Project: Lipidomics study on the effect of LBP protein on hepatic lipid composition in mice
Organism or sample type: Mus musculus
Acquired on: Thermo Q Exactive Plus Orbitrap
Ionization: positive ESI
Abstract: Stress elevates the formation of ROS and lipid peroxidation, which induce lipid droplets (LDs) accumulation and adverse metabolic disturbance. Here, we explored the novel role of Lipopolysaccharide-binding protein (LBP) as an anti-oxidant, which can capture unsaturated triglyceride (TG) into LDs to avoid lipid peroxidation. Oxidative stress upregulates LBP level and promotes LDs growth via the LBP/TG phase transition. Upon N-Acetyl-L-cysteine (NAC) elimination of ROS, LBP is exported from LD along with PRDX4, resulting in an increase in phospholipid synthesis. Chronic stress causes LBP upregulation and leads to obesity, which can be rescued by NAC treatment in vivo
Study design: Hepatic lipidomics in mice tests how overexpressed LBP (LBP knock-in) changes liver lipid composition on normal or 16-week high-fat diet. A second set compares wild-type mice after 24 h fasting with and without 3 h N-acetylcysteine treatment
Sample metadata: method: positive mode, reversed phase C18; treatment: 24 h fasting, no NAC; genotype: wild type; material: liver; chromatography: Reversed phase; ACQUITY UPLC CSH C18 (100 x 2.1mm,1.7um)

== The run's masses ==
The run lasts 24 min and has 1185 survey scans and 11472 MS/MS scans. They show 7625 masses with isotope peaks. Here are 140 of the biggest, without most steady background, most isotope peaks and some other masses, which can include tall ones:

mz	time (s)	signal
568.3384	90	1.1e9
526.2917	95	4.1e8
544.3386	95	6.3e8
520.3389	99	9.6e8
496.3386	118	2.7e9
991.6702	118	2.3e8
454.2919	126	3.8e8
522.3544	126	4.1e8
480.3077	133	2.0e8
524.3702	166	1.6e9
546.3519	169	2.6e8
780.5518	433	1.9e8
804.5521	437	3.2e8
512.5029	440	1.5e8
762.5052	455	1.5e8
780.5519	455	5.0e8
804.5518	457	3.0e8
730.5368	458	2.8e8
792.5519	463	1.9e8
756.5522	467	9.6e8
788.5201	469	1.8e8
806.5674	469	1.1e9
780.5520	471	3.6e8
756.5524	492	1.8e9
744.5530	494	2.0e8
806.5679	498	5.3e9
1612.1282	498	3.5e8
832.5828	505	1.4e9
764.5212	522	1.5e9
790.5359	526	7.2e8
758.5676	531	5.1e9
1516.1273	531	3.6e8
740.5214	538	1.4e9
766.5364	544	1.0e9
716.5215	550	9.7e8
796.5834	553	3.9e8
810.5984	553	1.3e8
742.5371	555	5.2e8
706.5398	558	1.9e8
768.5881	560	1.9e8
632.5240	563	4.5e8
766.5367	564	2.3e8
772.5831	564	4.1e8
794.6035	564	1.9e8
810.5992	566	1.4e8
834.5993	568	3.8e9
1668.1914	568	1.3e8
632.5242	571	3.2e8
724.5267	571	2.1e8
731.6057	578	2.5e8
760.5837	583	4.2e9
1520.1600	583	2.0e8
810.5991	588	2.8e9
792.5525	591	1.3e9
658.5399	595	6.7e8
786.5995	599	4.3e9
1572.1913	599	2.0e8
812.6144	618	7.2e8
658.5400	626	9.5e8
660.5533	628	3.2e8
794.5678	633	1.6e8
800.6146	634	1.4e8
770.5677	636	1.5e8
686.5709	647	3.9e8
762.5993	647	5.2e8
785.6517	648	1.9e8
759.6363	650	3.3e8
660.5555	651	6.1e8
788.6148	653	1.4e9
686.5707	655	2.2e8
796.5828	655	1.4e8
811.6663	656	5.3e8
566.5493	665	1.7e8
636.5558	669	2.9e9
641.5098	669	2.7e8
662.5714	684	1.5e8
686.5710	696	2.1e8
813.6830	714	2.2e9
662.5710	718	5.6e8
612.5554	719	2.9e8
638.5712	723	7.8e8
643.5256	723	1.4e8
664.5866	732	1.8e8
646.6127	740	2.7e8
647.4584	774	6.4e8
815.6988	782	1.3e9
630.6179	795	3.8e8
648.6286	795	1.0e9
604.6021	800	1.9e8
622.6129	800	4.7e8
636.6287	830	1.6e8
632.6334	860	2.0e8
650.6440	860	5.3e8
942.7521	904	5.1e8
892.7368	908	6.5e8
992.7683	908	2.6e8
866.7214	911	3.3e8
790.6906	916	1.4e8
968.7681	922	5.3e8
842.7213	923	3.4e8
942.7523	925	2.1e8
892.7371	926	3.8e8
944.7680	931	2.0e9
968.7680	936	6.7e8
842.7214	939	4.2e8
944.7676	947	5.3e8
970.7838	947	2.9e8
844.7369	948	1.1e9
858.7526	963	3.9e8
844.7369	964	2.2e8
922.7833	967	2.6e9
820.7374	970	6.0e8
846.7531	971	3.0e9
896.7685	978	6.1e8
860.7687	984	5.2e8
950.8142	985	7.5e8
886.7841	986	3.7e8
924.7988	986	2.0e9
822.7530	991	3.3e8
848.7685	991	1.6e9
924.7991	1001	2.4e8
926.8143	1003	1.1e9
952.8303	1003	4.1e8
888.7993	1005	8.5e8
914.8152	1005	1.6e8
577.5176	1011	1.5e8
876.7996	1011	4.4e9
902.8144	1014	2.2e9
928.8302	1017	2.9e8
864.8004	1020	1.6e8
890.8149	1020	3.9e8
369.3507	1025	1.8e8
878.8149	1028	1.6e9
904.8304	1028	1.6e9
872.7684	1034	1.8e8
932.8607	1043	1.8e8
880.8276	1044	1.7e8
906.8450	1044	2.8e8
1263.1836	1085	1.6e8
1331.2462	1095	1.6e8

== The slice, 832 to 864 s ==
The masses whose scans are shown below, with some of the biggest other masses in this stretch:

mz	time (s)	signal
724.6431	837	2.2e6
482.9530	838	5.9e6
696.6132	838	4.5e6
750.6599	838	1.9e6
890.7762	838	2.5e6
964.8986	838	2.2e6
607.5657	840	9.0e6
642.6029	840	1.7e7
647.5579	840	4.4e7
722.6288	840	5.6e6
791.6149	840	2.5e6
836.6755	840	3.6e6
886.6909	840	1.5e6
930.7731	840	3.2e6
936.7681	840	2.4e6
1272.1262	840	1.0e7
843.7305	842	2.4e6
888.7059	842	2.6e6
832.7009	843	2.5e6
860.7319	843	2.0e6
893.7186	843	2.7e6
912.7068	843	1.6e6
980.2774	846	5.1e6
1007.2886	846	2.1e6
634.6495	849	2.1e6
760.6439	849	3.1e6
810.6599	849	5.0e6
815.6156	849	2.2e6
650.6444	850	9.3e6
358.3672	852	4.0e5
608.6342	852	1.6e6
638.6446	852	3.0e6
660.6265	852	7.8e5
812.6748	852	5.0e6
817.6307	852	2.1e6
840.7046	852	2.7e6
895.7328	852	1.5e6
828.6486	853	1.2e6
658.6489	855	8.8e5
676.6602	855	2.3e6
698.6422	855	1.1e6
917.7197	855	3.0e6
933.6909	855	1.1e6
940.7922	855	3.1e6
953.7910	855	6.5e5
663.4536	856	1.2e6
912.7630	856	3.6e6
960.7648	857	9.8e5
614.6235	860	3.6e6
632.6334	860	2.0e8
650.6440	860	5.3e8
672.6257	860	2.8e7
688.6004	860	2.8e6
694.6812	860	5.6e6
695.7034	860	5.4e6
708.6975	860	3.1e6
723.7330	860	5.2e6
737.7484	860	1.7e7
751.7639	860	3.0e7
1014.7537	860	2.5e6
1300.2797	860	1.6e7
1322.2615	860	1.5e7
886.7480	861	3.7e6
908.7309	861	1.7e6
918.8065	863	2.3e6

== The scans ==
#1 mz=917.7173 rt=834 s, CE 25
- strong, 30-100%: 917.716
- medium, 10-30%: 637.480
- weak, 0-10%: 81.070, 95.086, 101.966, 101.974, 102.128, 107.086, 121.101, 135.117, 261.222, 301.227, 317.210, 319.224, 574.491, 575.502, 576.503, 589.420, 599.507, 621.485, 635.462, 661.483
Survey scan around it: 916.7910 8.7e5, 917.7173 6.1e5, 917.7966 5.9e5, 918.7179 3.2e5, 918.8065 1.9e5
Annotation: Fragments with one fitting formula: 135.117 C10H15+, 121.101 C9H13+, 107.086 C8H11+, 102.128 C6H16N+, 95.086 C7H11+, 81.070 C6H9+. The spectrum may be mixed.

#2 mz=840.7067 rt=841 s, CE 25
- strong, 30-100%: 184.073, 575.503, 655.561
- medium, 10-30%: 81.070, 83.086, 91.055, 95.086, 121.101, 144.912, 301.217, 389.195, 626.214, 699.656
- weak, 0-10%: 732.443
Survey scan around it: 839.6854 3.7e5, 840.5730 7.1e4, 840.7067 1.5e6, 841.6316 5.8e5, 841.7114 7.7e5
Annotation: Fragments with one fitting formula: 121.101 C9H13+, 95.086 C7H11+, 91.055 C7H7+, 83.086 C6H11+, 81.070 C6H9+.

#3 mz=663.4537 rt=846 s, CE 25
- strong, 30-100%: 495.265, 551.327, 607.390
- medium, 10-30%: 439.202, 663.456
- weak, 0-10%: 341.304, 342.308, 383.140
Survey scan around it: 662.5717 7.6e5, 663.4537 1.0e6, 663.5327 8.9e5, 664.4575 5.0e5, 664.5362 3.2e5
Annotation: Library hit: Tris(2,4-di-tert-butylphenyl)phosphate; C42H63O4P; [M+H]+; CC(C)(C)c1ccc(OP(=O)(Oc2ccc(C(C)(C)C)cc2C(C)(C)C)Oc2ccc(C(C)(C)C)cc2C(C)(C)C)c(C(C)(C)C)c1.
Fragment ions: 663.456 = C42H64O4P+ (precursor); 607.390 = C38H56O4P+ loss of C4H8; 551.327 = C34H48O4P+; 495.265 = C30H40O4P+; 439.202 = C26H32O4P+; 383.140 = C22H24O4P+

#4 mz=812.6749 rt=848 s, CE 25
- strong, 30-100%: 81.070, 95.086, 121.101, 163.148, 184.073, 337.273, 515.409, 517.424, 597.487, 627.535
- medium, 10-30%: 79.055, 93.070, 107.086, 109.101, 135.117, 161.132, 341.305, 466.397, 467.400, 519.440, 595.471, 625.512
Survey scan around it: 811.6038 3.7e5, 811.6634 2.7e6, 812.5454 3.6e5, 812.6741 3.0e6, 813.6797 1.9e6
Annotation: [M+NH4]+ of TG 48:6, C51H86O6 (rule-based lipid annotation).
Fragment ions: 627.535 = C41H71O4+; 597.487 = C39H65O4+; 595.471 = C39H63O4+; 519.440 = C33H59O4+; 517.424 = C33H57O4+; 515.409 = C33H55O4+; 341.305 = C21H41O3+; 163.148 = C12H19+; 161.132 = C12H17+; 135.117 = C10H15+; 121.101 = C9H13+; 109.101 = C8H13+; 107.086 = C8H11+; 95.086 = C7H11+; 93.070 = C7H9+; 81.070 = C6H9+; 79.055 = C6H7+

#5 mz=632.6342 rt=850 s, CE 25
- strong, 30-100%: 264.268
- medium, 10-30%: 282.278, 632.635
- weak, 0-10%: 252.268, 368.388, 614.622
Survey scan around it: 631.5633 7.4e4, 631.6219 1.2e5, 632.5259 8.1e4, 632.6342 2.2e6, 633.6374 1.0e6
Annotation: Level 3: Cer 18:1;O2/24:0 | C42H83NO3 | [M+H-H2O]+.
Fragment ions: 632.635 = C42H82NO2+ (precursor); 614.622 = C42H80NO+ loss of H2O; 282.278 = C18H36NO+; 264.268 = C18H34N+; 252.268 = C17H34N+

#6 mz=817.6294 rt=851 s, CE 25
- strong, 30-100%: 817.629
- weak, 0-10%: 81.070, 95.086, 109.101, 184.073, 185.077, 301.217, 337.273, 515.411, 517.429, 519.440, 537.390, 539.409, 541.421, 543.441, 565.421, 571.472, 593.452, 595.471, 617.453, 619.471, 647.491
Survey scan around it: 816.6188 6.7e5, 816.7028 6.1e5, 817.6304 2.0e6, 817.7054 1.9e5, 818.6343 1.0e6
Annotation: Appears at about the same time as scan 4, and together they fit one molecule, C51H86O6, as [M+NH4]+ there and [M+Na]+ here. From this scan alone: Fragments with one fitting formula: 109.101 C8H13+, 95.086 C7H11+, 81.070 C6H9+.

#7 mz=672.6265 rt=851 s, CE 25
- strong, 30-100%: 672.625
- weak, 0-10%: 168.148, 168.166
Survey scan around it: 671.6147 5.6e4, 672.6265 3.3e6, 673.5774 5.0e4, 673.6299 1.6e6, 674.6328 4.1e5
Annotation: The ion is C42H83NNaO3+. This ion alone may not settle the call.

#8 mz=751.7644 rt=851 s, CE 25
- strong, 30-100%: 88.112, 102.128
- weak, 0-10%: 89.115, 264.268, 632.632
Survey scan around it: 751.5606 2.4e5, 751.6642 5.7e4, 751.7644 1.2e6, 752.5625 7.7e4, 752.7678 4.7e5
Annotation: Tentative formulas, best first: C48H99N2O3+ 0.45. Fragments with one fitting formula: 102.128 C6H16N+, 88.112 C5H14N+.

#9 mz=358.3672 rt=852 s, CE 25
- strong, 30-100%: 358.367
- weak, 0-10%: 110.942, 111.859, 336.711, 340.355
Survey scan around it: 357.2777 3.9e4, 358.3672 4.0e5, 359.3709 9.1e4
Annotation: Best ion formula, uncertain: C22H48NO2+.

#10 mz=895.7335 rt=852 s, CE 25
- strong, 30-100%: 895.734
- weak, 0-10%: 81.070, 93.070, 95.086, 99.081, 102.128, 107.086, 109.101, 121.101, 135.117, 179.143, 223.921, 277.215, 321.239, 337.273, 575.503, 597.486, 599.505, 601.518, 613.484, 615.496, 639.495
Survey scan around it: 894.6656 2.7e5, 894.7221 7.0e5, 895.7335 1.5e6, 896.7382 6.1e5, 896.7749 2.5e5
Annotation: Best ion formula, uncertain: C55H100NaO7+.
Fragment ions: 895.734 = C55H100NaO7+ (precursor); 639.495 = C39H68NaO5+; 615.496 = C37H68NaO5+; 597.486 = C37H66NaO4+; 277.215 = C16H30NaO2+; 179.143 = C12H19O+; 135.117 = C10H15+; 121.101 = C9H13+; 109.101 = C8H13+; 107.086 = C8H11+; 99.081 = C6H11O+; 95.086 = C7H11+; 93.070 = C7H9+; 81.070 = C6H9+

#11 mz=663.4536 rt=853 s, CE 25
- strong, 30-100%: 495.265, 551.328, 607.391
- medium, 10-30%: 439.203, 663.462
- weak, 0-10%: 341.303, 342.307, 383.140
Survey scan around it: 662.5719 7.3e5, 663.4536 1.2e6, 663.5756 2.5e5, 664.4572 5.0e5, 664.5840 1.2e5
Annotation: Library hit: Tris(2,4-di-tert-butylphenyl)phosphate; C42H63O4P; [M+H]+; c1(OP(=O)(Oc2ccc(C(C)(C)C)cc2C(C)(C)C)Oc2ccc(C(C)(C)C)cc2C(C)(C)C)ccc(C(C)(C)C)cc1C(C)(C)C.
Fragment ions: 663.462 = C42H64O4P+ (precursor); 607.391 = C38H56O4P+ loss of C4H8; 551.328 = C34H48O4P+; 495.265 = C30H40O4P+; 439.203 = C26H32O4P+; 383.140 = C22H24O4P+

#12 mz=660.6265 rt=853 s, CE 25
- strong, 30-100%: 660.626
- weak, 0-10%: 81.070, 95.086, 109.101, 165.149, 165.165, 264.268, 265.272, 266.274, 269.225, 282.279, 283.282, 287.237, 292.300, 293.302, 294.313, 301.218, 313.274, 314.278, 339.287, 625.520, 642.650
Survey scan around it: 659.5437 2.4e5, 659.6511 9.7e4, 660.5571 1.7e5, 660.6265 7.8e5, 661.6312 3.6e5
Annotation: The ion is C41H83NNaO3+. This ion alone may not settle the call.

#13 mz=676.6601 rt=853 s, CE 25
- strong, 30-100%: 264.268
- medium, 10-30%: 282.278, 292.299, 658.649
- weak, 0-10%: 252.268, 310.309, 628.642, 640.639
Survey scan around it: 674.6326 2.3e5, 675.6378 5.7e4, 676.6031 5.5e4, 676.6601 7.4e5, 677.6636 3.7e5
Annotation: Lipid: Cer 18:1;O2/26:1 (C44H85NO3, [M+H]+).
Fragment ions: 658.649 = C44H84NO2+ loss of H2O; 640.639 = C44H82NO+ loss of 2 H2O; 282.278 = C18H36NO+; 264.268 = C18H34N+; 252.268 = C17H34N+

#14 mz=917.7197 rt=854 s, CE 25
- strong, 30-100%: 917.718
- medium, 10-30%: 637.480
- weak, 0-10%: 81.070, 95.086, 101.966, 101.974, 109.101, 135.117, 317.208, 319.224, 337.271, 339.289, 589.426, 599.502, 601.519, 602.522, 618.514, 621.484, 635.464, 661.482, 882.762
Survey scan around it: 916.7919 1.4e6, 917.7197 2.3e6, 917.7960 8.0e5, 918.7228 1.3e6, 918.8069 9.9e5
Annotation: C57H98NaO7+; most likely C57H98O7 as [M+Na]+. No structure assigned.
Fragment ions: 917.718 = C57H98NaO7+ (precursor); 661.482 = C41H66NaO5+; 637.480 = C39H66NaO5+; 635.464 = C39H64NaO5+; 621.484 = C39H66NaO4+; 589.426 = C37H58NaO4+; 337.271 = C19H38NaO3+; 319.224 = C18H32NaO3+; 317.208 = C18H30NaO3+; 109.101 = C8H13+; 95.086 = C7H11+; 81.070 = C6H9+

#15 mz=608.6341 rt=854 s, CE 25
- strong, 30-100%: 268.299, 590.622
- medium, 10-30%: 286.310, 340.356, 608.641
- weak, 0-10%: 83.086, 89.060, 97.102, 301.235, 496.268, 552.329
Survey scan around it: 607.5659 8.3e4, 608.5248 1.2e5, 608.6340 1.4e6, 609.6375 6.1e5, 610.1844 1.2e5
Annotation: C40H82NO2+; most likely C40H81NO2 as [M+H]+. No structure assigned.

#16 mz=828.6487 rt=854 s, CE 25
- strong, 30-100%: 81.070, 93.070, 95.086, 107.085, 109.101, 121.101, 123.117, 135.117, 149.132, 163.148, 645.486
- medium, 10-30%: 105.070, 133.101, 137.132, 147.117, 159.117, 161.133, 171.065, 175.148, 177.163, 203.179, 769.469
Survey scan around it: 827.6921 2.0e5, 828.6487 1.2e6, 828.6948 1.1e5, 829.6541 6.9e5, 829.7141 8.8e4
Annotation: Fragments with one fitting formula: 163.148 C12H19+, 161.133 C12H17+, 159.117 C12H15+, 149.132 C11H17+, 147.117 C11H15+, 137.132 C10H17+, 135.117 C10H15+, 133.101 C10H13+, 123.117 C9H15+, 121.101 C9H13+, 109.101 C8H13+, 107.085 C8H11+, 105.070 C8H9+, 95.086 C7H11+, 93.070 C7H9+, 81.070 C6H9+.

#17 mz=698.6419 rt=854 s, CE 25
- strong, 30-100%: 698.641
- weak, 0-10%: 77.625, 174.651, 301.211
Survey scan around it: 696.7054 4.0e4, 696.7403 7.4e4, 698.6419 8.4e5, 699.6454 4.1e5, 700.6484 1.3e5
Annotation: Appears at about the same time as scan 13, and together they fit one molecule, C44H85NO3, as [M+H]+ there and [M+Na]+ here. That would make the ion C44H85NNaO3+.

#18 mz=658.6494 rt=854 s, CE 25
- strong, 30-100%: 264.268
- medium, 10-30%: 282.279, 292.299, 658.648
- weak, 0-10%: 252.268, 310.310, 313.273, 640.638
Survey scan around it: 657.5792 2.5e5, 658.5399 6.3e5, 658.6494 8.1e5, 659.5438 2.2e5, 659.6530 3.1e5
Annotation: Elutes with scan 13, and together they fit one molecule, C44H85NO3, as [M+H]+ there and [M+H-H2O]+ here. Tentatively the lipid Cer 44:2;O2 (C44H85NO3, [M+H-H2O]+). The spectrum may be mixed.
Fragment ions: 658.648 = C44H84NO2+ (precursor); 640.638 = C44H82NO+ loss of H2O; 282.279 = C18H36NO+; 264.268 = C18H34N+; 252.268 = C17H34N+

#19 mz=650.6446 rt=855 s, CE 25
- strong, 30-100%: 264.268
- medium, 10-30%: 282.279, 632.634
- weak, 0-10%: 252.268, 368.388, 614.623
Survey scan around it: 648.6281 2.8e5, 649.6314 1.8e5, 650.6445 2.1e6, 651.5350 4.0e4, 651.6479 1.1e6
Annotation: Comes out with scan 5, and together they fit one molecule, C42H83NO3, as [M+H-H2O]+ there and [M+H]+ here. ceramide; Cer 18:1;O2/24:0; C42H83NO3; [M+H]+. Double-bond positions are not determined.
Fragment ions: 632.634 = C42H82NO2+ loss of H2O; 282.279 = C18H36NO+; 264.268 = C18H34N+; 252.268 = C17H34N+

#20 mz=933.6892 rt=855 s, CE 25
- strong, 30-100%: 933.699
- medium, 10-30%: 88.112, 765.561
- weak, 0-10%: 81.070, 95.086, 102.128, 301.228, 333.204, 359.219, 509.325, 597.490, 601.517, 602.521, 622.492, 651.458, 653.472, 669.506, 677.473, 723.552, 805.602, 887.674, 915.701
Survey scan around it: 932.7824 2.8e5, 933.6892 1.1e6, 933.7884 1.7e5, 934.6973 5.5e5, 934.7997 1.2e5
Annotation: Appears at about the same time as scan 14, and the two masses fit one molecule, C57H98O7, as [M+Na]+ there and [M+K]+ here. Going by this scan only: The ion is C55H99KNaO7+. This ion alone may not settle the call.

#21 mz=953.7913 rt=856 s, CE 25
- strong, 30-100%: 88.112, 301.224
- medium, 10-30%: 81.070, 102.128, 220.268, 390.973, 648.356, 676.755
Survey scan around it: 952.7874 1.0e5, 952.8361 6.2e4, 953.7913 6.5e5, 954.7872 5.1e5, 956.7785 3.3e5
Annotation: Fragments with one fitting formula: 102.128 C6H16N+, 88.112 C5H14N+, 81.070 C6H9+.

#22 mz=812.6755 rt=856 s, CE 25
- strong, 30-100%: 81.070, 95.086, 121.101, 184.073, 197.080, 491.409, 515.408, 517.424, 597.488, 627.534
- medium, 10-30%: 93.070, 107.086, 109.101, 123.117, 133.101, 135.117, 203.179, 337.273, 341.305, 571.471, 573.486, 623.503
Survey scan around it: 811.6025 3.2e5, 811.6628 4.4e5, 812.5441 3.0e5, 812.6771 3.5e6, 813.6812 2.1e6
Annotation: triacylglycerol; TG 48:6; C51H86O6; [M+NH4]+.
Fragment ions: 627.534 = C41H71O4+; 623.503 = C41H67O4+; 597.488 = C39H65O4+; 571.471 = C37H63O4+; 517.424 = C33H57O4+; 515.408 = C33H55O4+; 491.409 = C31H55O4+; 341.305 = C21H41O3+; 203.179 = C15H23+; 197.080 = C10H13O4+; 135.117 = C10H15+; 133.101 = C10H13+; 123.117 = C9H15+; 121.101 = C9H13+; 109.101 = C8H13+; 107.086 = C8H11+; 95.086 = C7H11+; 93.070 = C7H9+; 81.070 = C6H9+

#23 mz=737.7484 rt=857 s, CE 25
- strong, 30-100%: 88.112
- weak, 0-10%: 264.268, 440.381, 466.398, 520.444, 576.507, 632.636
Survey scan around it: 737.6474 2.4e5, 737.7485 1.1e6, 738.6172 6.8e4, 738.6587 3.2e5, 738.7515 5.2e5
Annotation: Tentative formulas, best first: C47H97N2O3+ 0.79. Top candidate: [M+H]+ of C47H96N2O3. Assuming C47H97N2O3+: assigned ions: 264.268 C18H34N+, 88.112 C5H14N+.

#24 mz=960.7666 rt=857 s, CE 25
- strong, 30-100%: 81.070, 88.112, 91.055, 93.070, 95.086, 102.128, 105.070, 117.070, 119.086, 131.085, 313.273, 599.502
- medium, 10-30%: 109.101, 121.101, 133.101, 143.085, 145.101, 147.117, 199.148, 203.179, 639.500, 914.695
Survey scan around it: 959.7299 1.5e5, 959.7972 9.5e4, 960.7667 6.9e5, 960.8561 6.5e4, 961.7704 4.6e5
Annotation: Fragments with one fitting formula: 147.117 C11H15+, 145.101 C11H13+, 143.085 C11H11+, 133.101 C10H13+, 131.085 C10H11+, 121.101 C9H13+, 119.086 C9H11+, 117.070 C9H9+, 109.101 C8H13+, 105.070 C8H9+, 102.128 C6H16N+, 95.086 C7H11+, 93.070 C7H9+, 91.055 C7H7+, 88.112 C5H14N+, 81.070 C6H9+. Often a marker: 91.055 (benzyl or tropylium); isomers are possible.

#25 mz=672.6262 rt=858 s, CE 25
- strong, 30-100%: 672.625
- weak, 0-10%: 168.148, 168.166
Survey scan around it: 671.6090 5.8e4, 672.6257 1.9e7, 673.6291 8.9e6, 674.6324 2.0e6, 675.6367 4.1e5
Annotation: The ion is C42H83NNaO3+. This ion alone may not settle the call.

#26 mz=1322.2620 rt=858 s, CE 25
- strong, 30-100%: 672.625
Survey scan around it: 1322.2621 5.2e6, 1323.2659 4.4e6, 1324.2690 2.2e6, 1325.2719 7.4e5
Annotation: Appears at about the same time as scan 5, and the two masses fit one molecule, C42H83NO3, as [M+H-H2O]+ there and [2M+Na]+ here. That would make the ion C84H166N2NaO6+.

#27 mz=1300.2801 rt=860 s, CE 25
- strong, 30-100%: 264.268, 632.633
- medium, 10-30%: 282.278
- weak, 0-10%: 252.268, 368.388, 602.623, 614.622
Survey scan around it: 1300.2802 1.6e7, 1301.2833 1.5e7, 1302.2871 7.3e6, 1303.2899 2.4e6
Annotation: Appears at about the same time as scan 5, and together they fit one molecule, C42H83NO3, as [M+H-H2O]+ there and [2M+H]+ here. So this ion is probably C84H167N2O6+.
Fragment ions: 264.268 = C18H34N+; 252.268 = C17H34N+

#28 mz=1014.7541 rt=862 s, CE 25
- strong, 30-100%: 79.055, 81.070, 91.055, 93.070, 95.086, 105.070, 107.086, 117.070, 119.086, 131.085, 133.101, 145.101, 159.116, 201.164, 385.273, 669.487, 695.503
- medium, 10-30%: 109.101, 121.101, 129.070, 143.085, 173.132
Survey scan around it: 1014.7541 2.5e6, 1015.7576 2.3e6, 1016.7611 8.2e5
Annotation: The ion is C67H100NO6+.
Fragment ions: 695.503 = C47H67O4+; 669.487 = C45H65O4+; 201.164 = C15H21+; 173.132 = C13H17+; 159.116 = C12H15+; 145.101 = C11H13+; 143.085 = C11H11+; 133.101 = C10H13+; 131.085 = C10H11+; 129.070 = C10H9+; 121.101 = C9H13+; 119.086 = C9H11+; 117.070 = C9H9+; 109.101 = C8H13+; 107.086 = C8H11+; 105.070 = C8H9+; 95.086 = C7H11+; 93.070 = C7H9+; 91.055 = C7H7+; 81.070 = C6H9+; 79.055 = C6H7+

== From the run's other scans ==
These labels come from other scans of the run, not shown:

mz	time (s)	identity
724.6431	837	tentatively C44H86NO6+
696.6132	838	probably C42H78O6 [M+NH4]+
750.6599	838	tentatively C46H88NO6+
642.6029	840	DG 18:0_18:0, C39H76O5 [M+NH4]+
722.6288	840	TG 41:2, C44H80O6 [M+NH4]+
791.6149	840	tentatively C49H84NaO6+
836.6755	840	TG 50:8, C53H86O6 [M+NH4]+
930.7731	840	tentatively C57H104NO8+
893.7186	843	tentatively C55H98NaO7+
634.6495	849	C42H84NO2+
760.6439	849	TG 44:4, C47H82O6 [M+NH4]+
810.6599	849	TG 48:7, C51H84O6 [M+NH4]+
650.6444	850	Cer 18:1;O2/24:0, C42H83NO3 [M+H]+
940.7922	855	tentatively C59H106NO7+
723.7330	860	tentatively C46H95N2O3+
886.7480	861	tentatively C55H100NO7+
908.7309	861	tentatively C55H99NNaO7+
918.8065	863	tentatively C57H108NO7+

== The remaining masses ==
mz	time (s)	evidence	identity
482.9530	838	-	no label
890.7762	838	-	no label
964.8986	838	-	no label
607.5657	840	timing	probably [M+H-H2O]+ of the molecule that gives 642.6029 (DG 18:0_18:0)
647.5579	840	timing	probably [M+Na]+ of the molecule that gives 642.6029 (DG 18:0_18:0)
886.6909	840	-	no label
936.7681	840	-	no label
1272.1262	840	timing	probably [2M+Na]+ of the molecule that gives 642.6029 (DG 18:0_18:0)
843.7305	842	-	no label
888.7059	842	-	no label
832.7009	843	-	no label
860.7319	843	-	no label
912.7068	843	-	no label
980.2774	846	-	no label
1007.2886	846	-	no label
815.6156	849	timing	probably [M+Na]+ of the molecule that gives 810.6599 (TG 48:7)
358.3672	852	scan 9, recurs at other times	tentatively C22H48NO2+ (perhaps background, or a peak's tail)
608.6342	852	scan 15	probably C40H81NO2 [M+H]+
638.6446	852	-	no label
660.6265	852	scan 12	probably C41H83NNaO3+
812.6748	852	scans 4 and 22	TG 48:6, C51H86O6 [M+NH4]+
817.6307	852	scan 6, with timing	probably [M+Na]+ of the molecule that gives 812.6748 (TG 48:6)
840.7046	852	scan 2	no label
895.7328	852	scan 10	tentatively C55H100NaO7+
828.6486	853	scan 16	no label
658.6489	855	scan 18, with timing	probably [M+H-H2O]+ of the molecule that gives 676.6602 (Cer 18:1;O2/26:1)
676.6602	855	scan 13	Cer 18:1;O2/26:1, C44H85NO3 [M+H]+
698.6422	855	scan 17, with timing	probably [M+Na]+ of the molecule that gives 676.6602 (Cer 18:1;O2/26:1)
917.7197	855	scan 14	probably C57H98O7 [M+Na]+
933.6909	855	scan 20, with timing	probably C55H99KNaO7+, though it may just be [M+K]+ of the molecule that gives 917.7197 (C57H98O7)
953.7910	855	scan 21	no label
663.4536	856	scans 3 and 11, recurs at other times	putatively Tris(2,4-di-tert-butylphenyl)phosphate, C42H63O4P [M+H]+, usually a lab contaminant (perhaps background, or a peak's tail)
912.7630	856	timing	probably [M+NH4]+ of the molecule that gives 917.7197 (C57H98O7)
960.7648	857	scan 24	no label
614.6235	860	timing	probably [M+H-2H2O]+ of the molecule that gives 650.6440 (Cer 18:1;O2/24:0)
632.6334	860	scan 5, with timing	probably [M+H-H2O]+ of the molecule that gives 650.6440 (Cer 18:1;O2/24:0)
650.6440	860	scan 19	Cer 18:1;O2/24:0, C42H83NO3 [M+H]+
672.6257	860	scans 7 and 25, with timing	probably [M+Na]+ of the molecule that gives 650.6440 (Cer 18:1;O2/24:0)
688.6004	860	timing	probably [M+K]+ of the molecule that gives 650.6440 (Cer 18:1;O2/24:0)
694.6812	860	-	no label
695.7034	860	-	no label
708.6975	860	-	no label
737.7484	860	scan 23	no label
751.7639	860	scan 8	no label
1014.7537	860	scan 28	C67H100NO6+
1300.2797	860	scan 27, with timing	probably [2M+H]+ of the molecule that gives 650.6440 (Cer 18:1;O2/24:0)
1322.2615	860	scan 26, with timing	probably [2M+Na]+ of the molecule that gives 650.6440 (Cer 18:1;O2/24:0)

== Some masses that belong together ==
- At 840 s, 4 masses probably come from one molecule, DG 18:0_18:0 (C39H76O5): 642.6029 [M+NH4]+, 647.5579 [M+Na]+, 607.5657 [M+H-H2O]+ and 1272.1262 [2M+Na]+.
- At 849 s, 2 masses probably come from one molecule, TG 48:7 (C51H84O6): 810.6599 [M+NH4]+ and 815.6156 [M+Na]+.
- At 852 s, 2 masses probably come from one molecule, TG 48:6 (C51H86O6): 812.6748 [M+NH4]+ and 817.6307 [M+Na]+.
- At 855 s, 3 masses probably come from one molecule, Cer 18:1;O2/26:1 (C44H85NO3): 676.6602 [M+H]+, 698.6422 [M+Na]+ and 658.6489 [M+H-H2O]+.
- At 855 s, 2 masses probably come from one molecule, C57H98O7: 917.7197 [M+Na]+ and 912.7630 [M+NH4]+.
- At 860 s, 7 masses probably come from one molecule, Cer 18:1;O2/24:0 (C42H83NO3): 650.6440 [M+H]+, 672.6257 [M+Na]+, 688.6004 [M+K]+, 632.6334 [M+H-H2O]+, 614.6235 [M+H-2H2O]+, 1300.2797 [2M+H]+ and 1322.2615 [2M+Na]+.